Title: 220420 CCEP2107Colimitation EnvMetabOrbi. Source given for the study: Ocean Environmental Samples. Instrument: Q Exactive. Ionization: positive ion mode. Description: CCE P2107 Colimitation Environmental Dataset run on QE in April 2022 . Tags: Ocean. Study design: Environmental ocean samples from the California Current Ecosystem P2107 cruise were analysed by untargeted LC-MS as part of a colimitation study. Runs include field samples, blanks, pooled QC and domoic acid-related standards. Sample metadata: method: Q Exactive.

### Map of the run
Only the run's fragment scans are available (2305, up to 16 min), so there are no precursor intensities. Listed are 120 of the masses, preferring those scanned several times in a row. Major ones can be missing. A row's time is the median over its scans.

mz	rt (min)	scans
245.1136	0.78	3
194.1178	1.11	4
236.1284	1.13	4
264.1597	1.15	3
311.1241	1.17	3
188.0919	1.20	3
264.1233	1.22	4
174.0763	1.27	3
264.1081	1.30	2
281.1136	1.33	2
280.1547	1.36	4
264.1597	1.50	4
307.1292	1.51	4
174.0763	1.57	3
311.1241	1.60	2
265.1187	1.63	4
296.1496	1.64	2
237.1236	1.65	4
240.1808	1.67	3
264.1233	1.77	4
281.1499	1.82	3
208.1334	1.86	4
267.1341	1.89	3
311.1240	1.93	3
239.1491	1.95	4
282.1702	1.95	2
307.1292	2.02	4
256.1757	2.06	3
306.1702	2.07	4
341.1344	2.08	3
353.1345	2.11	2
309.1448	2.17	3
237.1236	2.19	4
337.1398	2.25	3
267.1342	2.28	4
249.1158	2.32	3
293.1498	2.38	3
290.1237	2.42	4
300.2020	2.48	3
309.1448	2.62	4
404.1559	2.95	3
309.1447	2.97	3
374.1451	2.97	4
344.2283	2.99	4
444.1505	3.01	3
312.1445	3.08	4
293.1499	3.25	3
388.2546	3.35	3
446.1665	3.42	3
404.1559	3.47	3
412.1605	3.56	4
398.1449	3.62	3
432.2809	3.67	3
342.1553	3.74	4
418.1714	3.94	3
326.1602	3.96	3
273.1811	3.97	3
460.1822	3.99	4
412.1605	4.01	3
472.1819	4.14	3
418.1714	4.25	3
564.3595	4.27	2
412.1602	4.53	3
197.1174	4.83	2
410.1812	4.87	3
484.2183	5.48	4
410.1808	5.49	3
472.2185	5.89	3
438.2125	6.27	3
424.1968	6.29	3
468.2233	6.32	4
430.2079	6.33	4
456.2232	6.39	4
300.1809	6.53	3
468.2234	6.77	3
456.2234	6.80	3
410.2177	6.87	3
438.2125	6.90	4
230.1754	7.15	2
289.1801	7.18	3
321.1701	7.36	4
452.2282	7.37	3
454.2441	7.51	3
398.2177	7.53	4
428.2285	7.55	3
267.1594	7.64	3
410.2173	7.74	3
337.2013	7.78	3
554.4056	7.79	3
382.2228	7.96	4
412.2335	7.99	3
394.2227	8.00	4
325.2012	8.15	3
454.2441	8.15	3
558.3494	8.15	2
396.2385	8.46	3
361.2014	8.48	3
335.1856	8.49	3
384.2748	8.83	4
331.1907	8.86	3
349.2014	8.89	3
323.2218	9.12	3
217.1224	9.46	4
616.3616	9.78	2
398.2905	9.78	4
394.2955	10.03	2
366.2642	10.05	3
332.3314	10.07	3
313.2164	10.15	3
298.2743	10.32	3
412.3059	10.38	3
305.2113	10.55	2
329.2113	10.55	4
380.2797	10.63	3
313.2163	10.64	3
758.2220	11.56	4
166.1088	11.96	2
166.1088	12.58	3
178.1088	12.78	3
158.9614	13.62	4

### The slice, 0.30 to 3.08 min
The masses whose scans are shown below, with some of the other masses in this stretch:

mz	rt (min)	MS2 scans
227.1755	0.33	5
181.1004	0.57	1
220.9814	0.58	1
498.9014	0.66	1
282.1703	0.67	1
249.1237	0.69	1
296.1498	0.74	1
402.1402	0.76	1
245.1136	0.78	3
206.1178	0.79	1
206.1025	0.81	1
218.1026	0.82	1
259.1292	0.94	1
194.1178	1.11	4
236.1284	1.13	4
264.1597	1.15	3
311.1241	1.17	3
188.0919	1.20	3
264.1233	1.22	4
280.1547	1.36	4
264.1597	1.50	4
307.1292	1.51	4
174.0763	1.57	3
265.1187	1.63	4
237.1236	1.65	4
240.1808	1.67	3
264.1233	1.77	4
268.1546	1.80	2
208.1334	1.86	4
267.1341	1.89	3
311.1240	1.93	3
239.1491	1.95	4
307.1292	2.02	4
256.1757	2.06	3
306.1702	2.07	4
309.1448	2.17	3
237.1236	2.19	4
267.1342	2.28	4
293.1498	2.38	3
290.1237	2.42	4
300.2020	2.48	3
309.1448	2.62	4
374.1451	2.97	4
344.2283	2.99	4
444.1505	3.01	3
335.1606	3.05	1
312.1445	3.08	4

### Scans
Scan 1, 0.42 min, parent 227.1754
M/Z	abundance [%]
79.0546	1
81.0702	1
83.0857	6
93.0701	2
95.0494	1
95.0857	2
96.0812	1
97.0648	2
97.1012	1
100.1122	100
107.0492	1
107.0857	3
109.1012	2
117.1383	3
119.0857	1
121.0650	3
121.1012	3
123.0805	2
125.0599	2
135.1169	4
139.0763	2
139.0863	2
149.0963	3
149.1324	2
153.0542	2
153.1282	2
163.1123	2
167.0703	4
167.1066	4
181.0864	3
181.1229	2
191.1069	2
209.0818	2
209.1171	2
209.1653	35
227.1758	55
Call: Ion formula C12H23N2O2+; adduct and structure open. Estimated probability 1.00.
Annotated peaks:
m/z 227.1758 C12H23N2O2+ precursor
m/z 209.1653 C12H21N2O+ (H2O lost)
m/z 167.1066 C10H15O2+ (C2H8N2 lost)
m/z 100.1122 C6H14N+
m/z 83.0857 C6H11+

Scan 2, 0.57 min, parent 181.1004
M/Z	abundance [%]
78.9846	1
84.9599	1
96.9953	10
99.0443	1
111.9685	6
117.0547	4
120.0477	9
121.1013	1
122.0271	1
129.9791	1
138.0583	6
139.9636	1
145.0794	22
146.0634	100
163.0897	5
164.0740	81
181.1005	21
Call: Likely formula C6H16N2O2S ([M+H]+, ion C6H17N2O2S+). Estimated probability 0.77.
Annotated peaks:
m/z 181.1005 C6H17N2O2S+ precursor
m/z 164.0740 C6H14NO2S+ (NH3 lost)
m/z 163.0897 C6H15N2OS+ (H2O lost)
m/z 146.0634 C6H12NOS+ (H2O + NH3 lost)
m/z 145.0794 C6H13N2S+ (2 H2O lost)
m/z 138.0583 C4H12NO2S+ (C2H5N lost)
m/z 120.0477 C4H10NOS+ (C2H7NO lost)

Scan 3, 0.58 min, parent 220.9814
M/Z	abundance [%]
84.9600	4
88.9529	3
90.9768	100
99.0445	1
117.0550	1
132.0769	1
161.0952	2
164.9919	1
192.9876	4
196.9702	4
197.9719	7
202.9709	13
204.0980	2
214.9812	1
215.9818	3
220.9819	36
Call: Likely inorganic or metal-containing ion. Estimated probability 0.80.

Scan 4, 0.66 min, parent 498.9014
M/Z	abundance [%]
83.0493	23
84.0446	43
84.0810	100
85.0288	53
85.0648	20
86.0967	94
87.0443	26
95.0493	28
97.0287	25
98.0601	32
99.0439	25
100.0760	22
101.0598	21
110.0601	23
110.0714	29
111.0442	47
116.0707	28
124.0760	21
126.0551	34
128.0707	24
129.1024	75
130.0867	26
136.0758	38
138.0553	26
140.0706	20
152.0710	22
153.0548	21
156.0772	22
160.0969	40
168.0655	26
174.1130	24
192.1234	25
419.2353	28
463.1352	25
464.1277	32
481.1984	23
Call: Likely salt cluster ion. This scan alone may not settle the call. Estimated probability 0.78.

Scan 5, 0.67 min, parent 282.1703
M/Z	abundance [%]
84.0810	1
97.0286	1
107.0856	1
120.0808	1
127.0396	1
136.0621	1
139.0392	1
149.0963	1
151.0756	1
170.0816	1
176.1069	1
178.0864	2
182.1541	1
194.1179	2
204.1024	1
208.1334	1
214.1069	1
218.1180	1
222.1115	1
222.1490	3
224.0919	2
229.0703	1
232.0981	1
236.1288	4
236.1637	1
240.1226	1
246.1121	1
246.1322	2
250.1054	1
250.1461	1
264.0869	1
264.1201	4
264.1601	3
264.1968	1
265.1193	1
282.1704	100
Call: Ion formula C15H24NO4+; adduct and structure open. Estimated probability 0.98.
Annotated peaks:
m/z 282.1704 C15H24NO4+ precursor
m/z 264.1601 C15H22NO3+ (H2O lost)
m/z 240.1226 C12H18NO4+ (C3H6 lost)
m/z 236.1288 C13H18NO3+ (C2H6O lost)
m/z 224.0919 C11H14NO4+ (C4H10 lost)
m/z 222.1490 C13H20NO2+ (C2H4O2 lost)
m/z 218.1180 C13H16NO2+
m/z 214.1069 C10H16NO4+ (C5H8 lost)
m/z 208.1334 C12H18NO2+ (C3H6O2 lost)
m/z 204.1024 C12H14NO2+
m/z 194.1179 C11H16NO2+ (C4H8O2 lost)
m/z 182.1541 C11H20NO+
m/z 178.0864 C10H12NO2+
m/z 176.1069 C11H14NO+
m/z 170.0816 C8H12NO3+
m/z 151.0756 C9H11O2+
m/z 149.0963 C10H13O+
m/z 139.0392 C7H7O3+
m/z 127.0396 C6H7O3+
m/z 120.0808 C8H10N+
m/z 107.0856 C8H11+
m/z 97.0286 C5H5O2+
m/z 84.0810 C5H10N+

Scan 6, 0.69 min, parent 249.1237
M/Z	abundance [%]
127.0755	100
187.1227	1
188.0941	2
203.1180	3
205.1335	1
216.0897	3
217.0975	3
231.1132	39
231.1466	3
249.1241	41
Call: Ion formula C13H17N2O3+; adduct and structure open. Estimated probability 0.99.
Annotated peaks:
m/z 249.1241 C13H17N2O3+ precursor
m/z 231.1132 C13H15N2O2+ (H2O lost)
m/z 127.0755 C7H11O2+

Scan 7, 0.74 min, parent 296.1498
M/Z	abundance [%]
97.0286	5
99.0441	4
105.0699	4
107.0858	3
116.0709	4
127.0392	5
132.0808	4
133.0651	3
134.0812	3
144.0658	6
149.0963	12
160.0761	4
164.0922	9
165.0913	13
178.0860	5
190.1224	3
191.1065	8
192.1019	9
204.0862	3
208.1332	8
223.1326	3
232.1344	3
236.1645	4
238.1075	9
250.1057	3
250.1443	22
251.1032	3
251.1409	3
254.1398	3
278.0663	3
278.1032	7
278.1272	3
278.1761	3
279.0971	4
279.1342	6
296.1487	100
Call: Likely formula C15H21NO5 ([M+H]+, ion C15H22NO5+). Estimated probability 0.93.
Annotated peaks:
m/z 296.1487 C15H22NO5+ precursor
m/z 254.1398 C13H20NO4+ (C2H2O lost)
m/z 250.1443 C14H20NO3+ (CH2O2 lost)
m/z 238.1075 C12H16NO4+ (C3H6O lost)
m/z 232.1344 C14H18NO2+ (CH2O2 + H2O lost)
m/z 223.1326 C13H19O3+ (C2H3NO2 lost)
m/z 208.1332 C12H18NO2+ (C3H4O3 lost)
m/z 204.0862 C8H14NO5+ (C7H8 lost)
m/z 192.1019 C11H14NO2+
m/z 191.1065 C12H15O2+
m/z 190.1224 C12H16NO+
m/z 178.0860 C10H12NO2+
m/z 165.0913 C10H13O2+
m/z 164.0922 C6H14NO4+
m/z 160.0761 C10H10NO+
m/z 149.0963 C10H13O+
m/z 144.0658 C6H10NO3+
m/z 134.0812 C5H12NO3+
m/z 133.0651 C9H9O+
m/z 132.0808 C9H10N+
m/z 127.0392 C6H7O3+
m/z 116.0709 C5H10NO2+
m/z 107.0858 C8H11+
m/z 105.0699 C8H9+
m/z 99.0441 C5H7O2+
m/z 97.0286 C5H5O2+

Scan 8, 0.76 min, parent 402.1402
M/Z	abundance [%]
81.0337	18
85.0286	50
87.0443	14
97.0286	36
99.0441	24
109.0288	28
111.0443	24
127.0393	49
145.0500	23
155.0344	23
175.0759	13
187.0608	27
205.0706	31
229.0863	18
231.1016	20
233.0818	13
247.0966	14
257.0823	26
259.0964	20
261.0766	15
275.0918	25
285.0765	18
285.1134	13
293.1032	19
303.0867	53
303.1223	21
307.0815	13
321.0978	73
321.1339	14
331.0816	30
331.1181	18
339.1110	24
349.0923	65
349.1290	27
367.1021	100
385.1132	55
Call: Likely formula C17H20O10 ([M+NH4]+, ion C17H24NO10+). Estimated probability 0.97.
Annotated peaks:
m/z 385.1132 C17H21O10+ (NH3 lost)
m/z 367.1021 C17H19O9+ (H2O + NH3 lost)
m/z 349.0923 C17H17O8+ (2 H2O + NH3 lost)
m/z 331.0816 C17H15O7+
m/z 321.0978 C16H17O7+
m/z 307.0815 C15H15O7+
m/z 303.0867 C16H15O6+
m/z 293.1032 C15H17O6+
m/z 285.0765 C16H13O5+
m/z 275.0918 C15H15O5+
m/z 261.0766 C14H13O5+
m/z 259.0964 C15H15O4+
m/z 247.0966 C14H15O4+
m/z 233.0818 C13H13O4+
m/z 231.1016 C14H15O3+
m/z 229.0863 C14H13O3+
m/z 205.0706 C8H13O6+
m/z 187.0608 C8H11O5+
m/z 175.0759 C11H11O2+
m/z 155.0344 C7H7O4+
m/z 145.0500 C6H9O4+
m/z 127.0393 C6H7O3+
m/z 111.0443 C6H7O2+
m/z 109.0288 C6H5O2+
m/z 99.0441 C5H7O2+
m/z 97.0286 C5H5O2+
m/z 87.0443 C4H7O2+
m/z 85.0286 C4H5O2+
m/z 81.0337 C5H5O+

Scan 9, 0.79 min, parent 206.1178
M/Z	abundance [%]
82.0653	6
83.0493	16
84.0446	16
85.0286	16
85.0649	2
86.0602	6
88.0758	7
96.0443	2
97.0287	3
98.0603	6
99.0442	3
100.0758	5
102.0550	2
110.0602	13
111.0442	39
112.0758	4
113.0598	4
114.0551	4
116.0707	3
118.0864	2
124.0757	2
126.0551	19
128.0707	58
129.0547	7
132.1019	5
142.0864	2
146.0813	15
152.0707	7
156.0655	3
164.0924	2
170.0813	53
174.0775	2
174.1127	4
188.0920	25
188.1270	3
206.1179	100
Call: Ion formula C12H16NO2+; adduct and structure open. Estimated probability 0.97.
Annotated peaks:
m/z 206.1179 C12H16NO2+ precursor
m/z 152.0707 C8H10NO2+ (C4H6 lost)
m/z 128.0707 C6H10NO2+ (C6H6 lost)
m/z 126.0551 C6H8NO2+ (C6H8 lost)
m/z 116.0707 C5H10NO2+ (C7H6 lost)
m/z 114.0551 C5H8NO2+ (C7H8 lost)
m/z 113.0598 C6H9O2+ (C6H7N lost)
m/z 112.0758 C6H10NO+ (C6H6O lost)
m/z 111.0442 C6H7O2+ (C6H9N lost)
m/z 110.0602 C6H8NO+ (C6H8O lost)
m/z 100.0758 C5H10NO+
m/z 99.0442 C5H7O2+
m/z 98.0603 C5H8NO+
m/z 97.0287 C5H5O2+
m/z 88.0758 C4H10NO+
m/z 86.0602 C4H8NO+
m/z 85.0286 C4H5O2+
m/z 84.0446 C4H6NO+
m/z 83.0493 C5H7O+
m/z 82.0653 C5H8N+

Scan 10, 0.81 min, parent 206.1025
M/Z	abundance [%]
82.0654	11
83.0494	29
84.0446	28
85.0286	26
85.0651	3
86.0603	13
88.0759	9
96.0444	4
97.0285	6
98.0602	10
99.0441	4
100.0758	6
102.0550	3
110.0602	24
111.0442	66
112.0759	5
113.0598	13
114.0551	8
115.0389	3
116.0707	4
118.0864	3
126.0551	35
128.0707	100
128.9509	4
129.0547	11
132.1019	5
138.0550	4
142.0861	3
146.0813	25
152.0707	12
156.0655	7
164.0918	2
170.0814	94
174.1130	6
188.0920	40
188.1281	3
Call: Likely formula C8H15NO5 ([M+H]+, ion C8H16NO5+). Estimated probability 0.95.
Annotated peaks:
m/z 188.0920 C8H14NO4+ (H2O lost)
m/z 170.0814 C8H12NO3+ (2 H2O lost)
m/z 156.0655 C7H10NO3+
m/z 152.0707 C8H10NO2+ (3 H2O lost)
m/z 146.0813 C6H12NO3+ (C2H4O2 lost)
m/z 132.1019 C6H14NO2+ (C2H2O3 lost)
m/z 129.0547 C6H9O3+ (C2H7NO2 lost)
m/z 128.0707 C6H10NO2+ (C2H6O3 lost)
m/z 126.0551 C6H8NO2+
m/z 114.0551 C5H8NO2+ (C3H8O3 lost)
m/z 113.0598 C6H9O2+ (C2H7NO3 lost)
m/z 112.0759 C6H10NO+ (C2H6O4 lost)
m/z 111.0442 C6H7O2+
m/z 110.0602 C6H8NO+
m/z 100.0758 C5H10NO+
m/z 99.0441 C5H7O2+
m/z 98.0602 C5H8NO+
m/z 97.0285 C5H5O2+
m/z 96.0444 C5H6NO+
m/z 88.0759 C4H10NO+
m/z 86.0603 C4H8NO+
m/z 85.0286 C4H5O2+
m/z 84.0446 C4H6NO+
m/z 83.0494 C5H7O+
m/z 82.0654 C5H8N+

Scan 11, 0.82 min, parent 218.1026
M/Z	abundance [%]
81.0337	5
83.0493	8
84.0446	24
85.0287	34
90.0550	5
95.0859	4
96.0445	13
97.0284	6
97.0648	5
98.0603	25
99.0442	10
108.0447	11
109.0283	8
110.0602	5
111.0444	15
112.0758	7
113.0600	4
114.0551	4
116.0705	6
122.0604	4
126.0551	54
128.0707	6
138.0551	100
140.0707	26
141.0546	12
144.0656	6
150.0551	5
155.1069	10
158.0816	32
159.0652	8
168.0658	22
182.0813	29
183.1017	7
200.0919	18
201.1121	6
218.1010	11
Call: Ion formula C9H16NO5+; adduct and structure open. Estimated probability 1.00.
Annotated peaks:
m/z 218.1010 C9H16NO5+ precursor
m/z 200.0919 C9H14NO4+ (H2O lost)
m/z 182.0813 C9H12NO3+ (2 H2O lost)
m/z 168.0658 C8H10NO3+
m/z 159.0652 C7H11O4+ (C2H5NO lost)
m/z 158.0816 C7H12NO3+ (C2H4O2 lost)
m/z 150.0551 C8H8NO2+
m/z 144.0656 C6H10NO3+ (C3H6O2 lost)
m/z 141.0546 C7H9O3+ (C2H7NO2 lost)
m/z 140.0707 C7H10NO2+ (C2H6O3 lost)
m/z 138.0551 C7H8NO2+
m/z 128.0707 C6H10NO2+ (C3H6O3 lost)
m/z 126.0551 C6H8NO2+ (C3H8O3 lost)
m/z 122.0604 C7H8NO+
m/z 116.0705 C5H10NO2+
m/z 114.0551 C5H8NO2+
m/z 113.0600 C6H9O2+
m/z 112.0758 C6H10NO+
m/z 111.0444 C6H7O2+
m/z 110.0602 C6H8NO+
m/z 109.0283 C6H5O2+
m/z 108.0447 C6H6NO+
m/z 99.0442 C5H7O2+
m/z 98.0603 C5H8NO+
m/z 97.0648 C6H9O+
m/z 97.0284 C5H5O2+
m/z 96.0445 C5H6NO+
m/z 95.0859 C7H11+
m/z 90.0550 C3H8NO2+
m/z 85.0287 C4H5O2+
m/z 84.0446 C4H6NO+
m/z 83.0493 C5H7O+
m/z 81.0337 C5H5O+

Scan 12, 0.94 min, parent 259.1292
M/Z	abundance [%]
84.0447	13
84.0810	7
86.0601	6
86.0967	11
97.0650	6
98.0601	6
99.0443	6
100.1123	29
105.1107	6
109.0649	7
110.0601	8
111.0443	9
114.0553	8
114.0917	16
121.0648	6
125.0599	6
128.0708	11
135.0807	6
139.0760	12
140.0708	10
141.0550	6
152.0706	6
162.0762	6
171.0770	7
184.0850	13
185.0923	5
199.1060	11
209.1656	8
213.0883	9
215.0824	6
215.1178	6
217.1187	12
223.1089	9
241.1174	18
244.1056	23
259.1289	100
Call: Ion formula C11H19N2O5+; adduct and structure open. Estimated probability 0.99.
Annotated peaks:
m/z 259.1289 C11H19N2O5+ precursor
m/z 244.1056 C10H16N2O5+•
m/z 223.1089 C11H15N2O3+ (2 H2O lost)
m/z 217.1187 C9H17N2O4+ (C2H2O lost)
m/z 185.0923 C8H13N2O3+ (C3H6O2 lost)
m/z 184.0850 C8H12N2O3+•
m/z 171.0770 C7H11N2O3+ (C4H8O2 lost)
m/z 162.0762 C6H12NO4+ (C5H7NO lost)
m/z 152.0706 C8H10NO2+
m/z 141.0550 C7H9O3+
m/z 140.0708 C7H10NO2+
m/z 139.0760 C8H11O2+
m/z 135.0807 C9H11O+
m/z 128.0708 C6H10NO2+
m/z 125.0599 C7H9O2+
m/z 121.0648 C8H9O+
m/z 114.0917 C6H12NO+
m/z 114.0553 C5H8NO2+
m/z 111.0443 C6H7O2+
m/z 110.0601 C6H8NO+
m/z 109.0649 C7H9O+
m/z 100.1123 C6H14N+
m/z 99.0443 C5H7O2+
m/z 98.0601 C5H8NO+
m/z 97.0650 C6H9O+
m/z 86.0967 C5H12N+
m/z 86.0601 C4H8NO+
m/z 84.0810 C5H10N+
m/z 84.0447 C4H6NO+

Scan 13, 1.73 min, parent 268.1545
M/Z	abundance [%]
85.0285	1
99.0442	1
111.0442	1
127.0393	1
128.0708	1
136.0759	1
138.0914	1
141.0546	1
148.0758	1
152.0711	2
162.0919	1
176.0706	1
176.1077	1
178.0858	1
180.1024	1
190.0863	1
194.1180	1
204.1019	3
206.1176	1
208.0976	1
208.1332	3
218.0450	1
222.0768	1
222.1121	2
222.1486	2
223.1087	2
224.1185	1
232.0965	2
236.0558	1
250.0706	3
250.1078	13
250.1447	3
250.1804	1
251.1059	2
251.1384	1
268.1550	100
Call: Ion formula C14H22NO4+; adduct and structure open.

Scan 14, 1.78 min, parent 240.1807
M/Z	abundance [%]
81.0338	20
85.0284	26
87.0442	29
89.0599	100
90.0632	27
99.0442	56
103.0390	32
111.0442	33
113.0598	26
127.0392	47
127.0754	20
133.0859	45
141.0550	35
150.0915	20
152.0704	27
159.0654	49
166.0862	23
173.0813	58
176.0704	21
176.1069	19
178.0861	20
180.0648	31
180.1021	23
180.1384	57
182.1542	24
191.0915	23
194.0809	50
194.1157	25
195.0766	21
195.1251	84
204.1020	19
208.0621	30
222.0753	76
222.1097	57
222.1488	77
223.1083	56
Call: Ion formula C10H26NO5+; adduct and structure open. This scan alone may not settle the call.

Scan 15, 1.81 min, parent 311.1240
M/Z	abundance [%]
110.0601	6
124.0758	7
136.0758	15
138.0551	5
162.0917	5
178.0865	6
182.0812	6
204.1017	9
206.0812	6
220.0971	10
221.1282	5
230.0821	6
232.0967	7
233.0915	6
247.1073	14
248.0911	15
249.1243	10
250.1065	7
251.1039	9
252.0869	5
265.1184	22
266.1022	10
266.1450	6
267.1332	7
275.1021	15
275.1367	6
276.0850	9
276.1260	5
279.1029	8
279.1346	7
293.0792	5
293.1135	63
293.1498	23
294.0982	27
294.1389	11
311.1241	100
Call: Tentatively NC(=O)CCC(NC(Cc1ccc(O)cc1)C(=O)O)C(=O)O or a related isomer (C14H18N2O6, [M+H]+). Estimated probability 0.50.
Annotated peaks:
m/z 311.1241 C14H19N2O6+ precursor
m/z 294.0982 C14H16NO6+ (NH3 lost)
m/z 293.1135 C14H17N2O5+ (H2O lost)
m/z 275.1021 C14H15N2O4+ (2 H2O lost)
m/z 266.1022 C13H16NO5+ (CH3NO lost)
m/z 265.1184 C13H17N2O4+ (CH2O2 lost)
m/z 252.0869 C12H14NO5+ (C2H5NO lost)
m/z 251.1039 C12H15N2O4+ (C2H4O2 lost)
m/z 249.1243 C13H17N2O3+ (CH2O3 lost)
m/z 248.0911 C13H14NO4+ (CH5NO2 lost)
m/z 247.1073 C13H15N2O3+ (CH2O2 + H2O lost)
m/z 233.0915 C12H13N2O3+ (C2H6O3 lost)
m/z 232.0967 C13H14NO3+ (CH5NO3 lost)
m/z 230.0821 C13H12NO3+
m/z 221.1282 C12H17N2O2+ (C2H2O4 lost)
m/z 220.0971 C12H14NO3+ (C2H5NO3 lost)
m/z 206.0812 C11H12NO3+
m/z 204.1017 C12H14NO2+
m/z 182.0812 C9H12NO3+
m/z 178.0865 C10H12NO2+
m/z 162.0917 C10H12NO+
m/z 138.0551 C7H8NO2+
m/z 136.0758 C8H10NO+
m/z 124.0758 C7H10NO+
m/z 110.0601 C6H8NO+
Possible structures for C14H18N2O6 [M+H]+ (probability):
34% NC(=O)CCC(NC(Cc1ccc(O)cc1)C(=O)O)C(=O)O
3% Glutamyltyrosine, NC(CCC(=O)NC(Cc1ccc(O)cc1)C(=O)O)C(=O)O
63% not listed

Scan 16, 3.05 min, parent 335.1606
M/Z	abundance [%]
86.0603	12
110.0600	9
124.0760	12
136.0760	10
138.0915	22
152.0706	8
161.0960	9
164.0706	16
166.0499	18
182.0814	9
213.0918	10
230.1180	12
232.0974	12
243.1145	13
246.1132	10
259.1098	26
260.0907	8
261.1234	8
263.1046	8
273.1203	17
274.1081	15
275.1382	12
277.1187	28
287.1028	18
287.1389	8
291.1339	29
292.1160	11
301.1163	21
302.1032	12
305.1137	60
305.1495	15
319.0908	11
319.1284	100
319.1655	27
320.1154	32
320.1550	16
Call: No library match. No formula scored well. Precursor loses CH2O to 305.1495. By mass alone: 161.0960 C11H13O+, 152.0706 C8H10NO2+, 138.0915 C8H12NO+, 136.0760 C8H10NO+, 124.0760 C7H10NO+, 110.0600 C6H8NO+, 86.0603 C4H8NO+.

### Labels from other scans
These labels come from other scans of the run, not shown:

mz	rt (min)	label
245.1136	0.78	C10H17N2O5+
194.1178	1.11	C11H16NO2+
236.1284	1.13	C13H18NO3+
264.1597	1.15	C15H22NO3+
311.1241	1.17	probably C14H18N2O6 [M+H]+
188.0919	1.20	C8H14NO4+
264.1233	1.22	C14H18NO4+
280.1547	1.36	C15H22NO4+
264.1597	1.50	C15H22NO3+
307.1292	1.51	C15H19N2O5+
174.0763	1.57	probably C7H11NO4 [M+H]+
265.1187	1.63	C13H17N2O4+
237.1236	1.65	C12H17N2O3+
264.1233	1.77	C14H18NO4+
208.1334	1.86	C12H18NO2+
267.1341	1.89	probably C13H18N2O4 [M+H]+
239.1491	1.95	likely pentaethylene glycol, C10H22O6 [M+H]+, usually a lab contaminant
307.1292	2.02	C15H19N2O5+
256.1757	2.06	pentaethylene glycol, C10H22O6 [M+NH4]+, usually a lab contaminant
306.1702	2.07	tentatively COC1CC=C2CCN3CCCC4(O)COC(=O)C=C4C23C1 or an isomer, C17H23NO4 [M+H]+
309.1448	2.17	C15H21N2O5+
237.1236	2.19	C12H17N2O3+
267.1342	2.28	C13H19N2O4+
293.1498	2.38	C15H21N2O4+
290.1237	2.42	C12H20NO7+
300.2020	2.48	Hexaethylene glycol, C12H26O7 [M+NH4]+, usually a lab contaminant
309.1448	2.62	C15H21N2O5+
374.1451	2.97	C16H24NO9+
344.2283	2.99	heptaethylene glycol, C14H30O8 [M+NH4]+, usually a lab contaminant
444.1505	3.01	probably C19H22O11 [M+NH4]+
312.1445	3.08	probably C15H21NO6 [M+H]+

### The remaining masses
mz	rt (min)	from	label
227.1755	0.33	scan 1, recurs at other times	C12H23N2O2+ (perhaps background, or a peak's tail)
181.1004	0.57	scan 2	probably C6H16N2O2S [M+H]+
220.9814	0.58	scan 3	probably an inorganic or metal-containing ion
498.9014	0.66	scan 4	probably a salt cluster ion
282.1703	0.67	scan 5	C15H24NO4+
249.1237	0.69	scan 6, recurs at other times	C13H17N2O3+ (perhaps background, or a peak's tail)
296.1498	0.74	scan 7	probably C15H21NO5 [M+H]+
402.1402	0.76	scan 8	probably C17H20O10 [M+NH4]+
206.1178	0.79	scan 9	C12H16NO2+
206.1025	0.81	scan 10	probably C8H15NO5 [M+H]+
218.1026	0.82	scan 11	C9H16NO5+
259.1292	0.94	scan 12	C11H19N2O5+
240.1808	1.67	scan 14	probably C10H26NO5+
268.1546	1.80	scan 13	probably C14H22NO4+
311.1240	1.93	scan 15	tentatively NC(=O)CCC(NC(Cc1ccc(O)cc1)C(=O)O)C(=O)O or an isomer, C14H18N2O6 [M+H]+
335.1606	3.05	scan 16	unknown